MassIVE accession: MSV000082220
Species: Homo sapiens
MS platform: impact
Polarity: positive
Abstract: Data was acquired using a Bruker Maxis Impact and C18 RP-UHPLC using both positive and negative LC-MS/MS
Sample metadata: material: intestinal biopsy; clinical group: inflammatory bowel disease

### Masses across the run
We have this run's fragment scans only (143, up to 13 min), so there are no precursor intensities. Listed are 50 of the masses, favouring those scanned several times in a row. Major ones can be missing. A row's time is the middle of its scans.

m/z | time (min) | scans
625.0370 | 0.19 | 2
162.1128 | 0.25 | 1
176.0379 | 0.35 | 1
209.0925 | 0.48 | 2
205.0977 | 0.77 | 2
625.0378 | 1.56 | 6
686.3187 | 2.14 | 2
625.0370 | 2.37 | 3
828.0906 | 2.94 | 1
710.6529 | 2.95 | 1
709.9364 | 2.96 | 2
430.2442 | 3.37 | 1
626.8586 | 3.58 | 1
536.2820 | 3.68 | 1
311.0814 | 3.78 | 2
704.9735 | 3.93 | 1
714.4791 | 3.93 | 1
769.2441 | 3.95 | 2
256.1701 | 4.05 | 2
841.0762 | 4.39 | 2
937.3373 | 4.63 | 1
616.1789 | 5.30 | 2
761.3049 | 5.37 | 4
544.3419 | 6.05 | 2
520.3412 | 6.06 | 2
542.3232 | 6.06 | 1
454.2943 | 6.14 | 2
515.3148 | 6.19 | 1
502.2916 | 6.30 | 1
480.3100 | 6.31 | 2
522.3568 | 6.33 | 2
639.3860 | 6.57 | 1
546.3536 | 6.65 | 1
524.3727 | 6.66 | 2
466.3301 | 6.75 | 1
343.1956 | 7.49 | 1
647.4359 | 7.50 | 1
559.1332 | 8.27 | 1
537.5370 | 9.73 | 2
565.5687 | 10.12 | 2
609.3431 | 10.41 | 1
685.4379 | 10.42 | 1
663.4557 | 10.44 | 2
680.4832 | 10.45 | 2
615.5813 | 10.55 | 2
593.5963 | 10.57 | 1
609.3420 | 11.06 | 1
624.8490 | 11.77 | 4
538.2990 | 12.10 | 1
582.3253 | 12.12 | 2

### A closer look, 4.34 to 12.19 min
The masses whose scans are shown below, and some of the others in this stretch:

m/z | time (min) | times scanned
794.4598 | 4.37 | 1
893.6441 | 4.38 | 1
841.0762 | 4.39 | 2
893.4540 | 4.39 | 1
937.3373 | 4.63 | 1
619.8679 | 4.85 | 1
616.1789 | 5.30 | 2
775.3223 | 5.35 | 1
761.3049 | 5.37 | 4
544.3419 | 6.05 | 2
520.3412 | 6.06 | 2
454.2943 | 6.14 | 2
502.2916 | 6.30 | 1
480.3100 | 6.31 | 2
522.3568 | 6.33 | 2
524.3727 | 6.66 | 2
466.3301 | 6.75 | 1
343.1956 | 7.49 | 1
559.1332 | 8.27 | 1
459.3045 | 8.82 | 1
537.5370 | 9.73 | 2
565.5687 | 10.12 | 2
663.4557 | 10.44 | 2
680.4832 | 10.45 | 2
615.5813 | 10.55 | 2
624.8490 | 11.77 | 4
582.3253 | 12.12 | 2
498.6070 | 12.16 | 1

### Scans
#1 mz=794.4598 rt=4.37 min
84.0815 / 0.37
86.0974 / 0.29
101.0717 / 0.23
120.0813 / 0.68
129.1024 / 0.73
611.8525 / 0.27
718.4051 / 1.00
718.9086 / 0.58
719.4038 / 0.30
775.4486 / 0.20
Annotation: Fragments with one fitting formula: 129.1024 C6H13N2O+, 120.0813 C8H10N+, 101.0717 C4H9N2O+, 84.0815 C5H10N+. Formula: undetermined. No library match.

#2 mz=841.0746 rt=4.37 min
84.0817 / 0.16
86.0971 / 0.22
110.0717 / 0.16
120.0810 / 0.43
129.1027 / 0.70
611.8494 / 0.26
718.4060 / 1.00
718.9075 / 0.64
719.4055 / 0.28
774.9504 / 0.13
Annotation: Fragments with one fitting formula: 129.1027 C6H13N2O+, 120.0810 C8H10N+, 110.0717 C5H8N3+, 86.0971 C5H12N+, 84.0817 C5H10N+. Formula: undetermined. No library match.

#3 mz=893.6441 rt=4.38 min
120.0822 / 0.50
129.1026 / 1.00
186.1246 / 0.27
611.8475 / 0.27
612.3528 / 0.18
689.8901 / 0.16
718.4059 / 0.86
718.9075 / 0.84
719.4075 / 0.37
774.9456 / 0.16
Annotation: Fragments with one fitting formula: 129.1026 C6H13N2O+. Formula: undetermined. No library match.

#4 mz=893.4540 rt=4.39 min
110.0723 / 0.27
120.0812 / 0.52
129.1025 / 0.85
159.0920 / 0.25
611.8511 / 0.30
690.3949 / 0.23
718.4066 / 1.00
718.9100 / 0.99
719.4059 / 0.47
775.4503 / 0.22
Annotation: Fragments with one fitting formula: 159.0920 C10H11N2+, 129.1025 C6H13N2O+, 120.0812 C8H10N+. Formula: undetermined. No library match.

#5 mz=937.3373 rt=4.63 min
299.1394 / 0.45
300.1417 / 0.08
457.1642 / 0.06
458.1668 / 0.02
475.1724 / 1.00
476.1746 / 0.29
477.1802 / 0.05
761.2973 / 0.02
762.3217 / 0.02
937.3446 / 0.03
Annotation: Tentatively Bilirubin diglucuronide, C=CC1=C(C)C(=Cc2[nH]c(Cc3[nH]c(C=C4NC(=O)C(C)=C4C=C)c(C)c3CCC(=O)OC3OC(C(=O)O)C(O)C(O)C3O)c(CCC(=O)OC3OC(C(=O)O)C(O)C(O)C3O)c2C)NC1=O or a related isomer (C45H52N4O18, [M+H]+).
Fragment ions:
299.1394 C17H19N2O3+
457.1642 C11H29N4O15+
937.3446 precursor
Chance of each structure for C45H52N4O18 [M+H]+:
Bilirubin diglucuronide, C=CC1=C(C)C(=Cc2[nH]c(Cc3[nH]c(C=C4NC(=O)C(C)=C4C=C)c(C)c3CCC(=O)OC3OC(C(=O)O)C(O)C(O)C3O)c(CCC(=O)OC3OC(C(=O)O)C(O)C(O)C3O)c2C)NC1=O: 30%
C=CC1=C(C)C(OC(=O)C2OC(O)C(O)C(O)C2O)=NC1=Cc1[nH]c(Cc2[nH]c(C=C3N=C(OC(=O)C4OC(O)C(O)C(O)C4O)C(C=C)=C3C)c(C)c2CCC(=O)O)c(CCC(=O)O)c1C: 4%
none of these: 66%

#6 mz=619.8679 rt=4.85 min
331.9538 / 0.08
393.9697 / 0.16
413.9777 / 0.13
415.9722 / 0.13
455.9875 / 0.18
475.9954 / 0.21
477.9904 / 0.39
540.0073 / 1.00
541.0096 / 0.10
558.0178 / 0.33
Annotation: Reads as inorganic or metal-containing ion.

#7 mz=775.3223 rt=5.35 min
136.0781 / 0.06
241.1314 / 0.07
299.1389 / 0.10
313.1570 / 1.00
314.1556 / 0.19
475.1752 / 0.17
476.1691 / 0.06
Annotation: C40H47N4O12+; most likely C40H46N4O12 as [M+H]+. No structure assigned.

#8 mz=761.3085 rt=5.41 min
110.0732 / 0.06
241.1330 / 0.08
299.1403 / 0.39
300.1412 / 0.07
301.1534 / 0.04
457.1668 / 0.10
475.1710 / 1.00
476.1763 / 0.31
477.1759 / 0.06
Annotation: C39H45N4O12+; most likely C39H44N4O12 as [M+H]+. No structure assigned.
Fragment ions:
299.1403 C17H19N2O3+
457.1668 C28H25O6+
475.1710 C23H27N2O9+
Chance of each structure for C39H44N4O12 [M+H]+:
Bilirubin glucuronide, C=CC1=C(C)C(=Cc2[nH]c(Cc3[nH]c(C=C4NC(=O)C(C)=C4C=C)c(C)c3CCC(=O)O)c(CCC(=O)OC3OC(C(=O)O)C(O)C(O)C3O)c2C)NC1=O: 22%
mono(glucosyluronic acid)bilirubin, C=CC1=C(C)C(=Cc2[nH]c(Cc3[nH]c(C=C4NC(=O)C(C)=C4C=C)c(C)c3CCC(=O)OC3OC(C(=O)O)C(O)C(O)C3O)c(CCC(=O)O)c2C)NC1=O: 13%
C=CC1=C(C)C(=Cc2[nH]c(Cc3[nH]c(C=C4NC(=O)C(C)=C4C=C)c(C)c3CCC(=O)O)c(CCC(=O)OC3C(O)OC(C(=O)O)C(O)C3O)c2C)NC1=O: 12%
C=CC1=C(C)C(=Cc2[nH]c(Cc3[nH]c(C=C4NC(=O)C(C)=C4C=C)c(C)c3CCC(=O)OC3C(O)C(O)OC(C(=O)O)C3O)c(CCC(=O)O)c2C)NC1=O: 4%
C=CC1=C(C)C(=Cc2[nH]c(Cc3[nH]c(C=C4NC(=O)C(C)=C4C=C)c(C)c3CCC(=O)O)c(CCC(=O)OC3C(O)C(O)OC(C(=O)O)C3O)c2C)NC1=O: 3%
none of these: 46%

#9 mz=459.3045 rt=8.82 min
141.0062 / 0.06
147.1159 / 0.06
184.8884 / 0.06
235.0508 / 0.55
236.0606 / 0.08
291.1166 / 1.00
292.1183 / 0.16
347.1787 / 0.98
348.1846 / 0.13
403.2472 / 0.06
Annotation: C28H44O3P+; most likely C28H43O3P as [M+H]+. No structure assigned.

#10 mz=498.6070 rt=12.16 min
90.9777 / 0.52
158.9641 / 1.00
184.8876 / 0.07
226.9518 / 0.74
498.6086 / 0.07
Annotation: Reads as inorganic or metal-containing ion.

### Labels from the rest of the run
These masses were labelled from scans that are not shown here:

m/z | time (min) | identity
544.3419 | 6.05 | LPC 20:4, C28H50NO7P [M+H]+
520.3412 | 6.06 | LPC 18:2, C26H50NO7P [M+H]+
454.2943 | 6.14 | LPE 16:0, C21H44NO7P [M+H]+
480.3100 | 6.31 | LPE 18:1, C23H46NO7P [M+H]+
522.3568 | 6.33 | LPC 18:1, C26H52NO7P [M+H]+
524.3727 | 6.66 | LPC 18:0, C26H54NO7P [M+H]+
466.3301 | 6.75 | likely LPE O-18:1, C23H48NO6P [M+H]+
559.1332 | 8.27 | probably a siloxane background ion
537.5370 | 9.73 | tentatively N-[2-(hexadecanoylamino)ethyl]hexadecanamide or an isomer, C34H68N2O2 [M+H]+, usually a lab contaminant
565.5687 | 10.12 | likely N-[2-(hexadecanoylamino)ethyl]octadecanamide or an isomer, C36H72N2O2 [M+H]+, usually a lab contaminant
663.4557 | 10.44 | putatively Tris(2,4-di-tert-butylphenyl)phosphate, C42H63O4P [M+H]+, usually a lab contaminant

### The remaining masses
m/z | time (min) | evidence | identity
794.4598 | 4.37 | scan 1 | unknown
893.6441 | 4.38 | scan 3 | unknown
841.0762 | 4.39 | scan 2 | unknown
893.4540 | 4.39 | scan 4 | unknown
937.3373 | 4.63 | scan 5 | tentatively Bilirubin diglucuronide or an isomer, C45H52N4O18 [M+H]+
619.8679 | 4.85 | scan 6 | probably an inorganic or metal-containing ion
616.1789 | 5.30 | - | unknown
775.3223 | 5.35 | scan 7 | probably C40H46N4O12 [M+H]+
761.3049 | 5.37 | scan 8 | probably C39H44N4O12 [M+H]+
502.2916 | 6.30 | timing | probably [M+Na]+ of the molecule that gives 480.3100 (LPE 18:1)
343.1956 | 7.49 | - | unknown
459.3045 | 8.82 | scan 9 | probably C28H43O3P [M+H]+
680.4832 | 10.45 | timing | probably [M+NH4]+ of the molecule that gives 663.4557 (putatively Tris(2,4-di-tert-butylphenyl)phosphate), usually a lab contaminant
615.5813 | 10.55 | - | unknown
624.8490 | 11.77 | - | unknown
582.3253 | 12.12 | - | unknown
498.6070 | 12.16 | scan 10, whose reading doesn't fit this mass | unknown

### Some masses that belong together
- At 6.31 min, 2 masses probably come from one molecule, LPE 18:1 (C23H46NO7P): 480.3100 [M+H]+ and 502.2916 [M+Na]+.
- At 10.44 min, 2 masses probably come from one molecule, putatively Tris(2,4-di-tert-butylphenyl)phosphate (C42H63O4P), usually a lab contaminant: 663.4557 [M+H]+ and 680.4832 [M+NH4]+.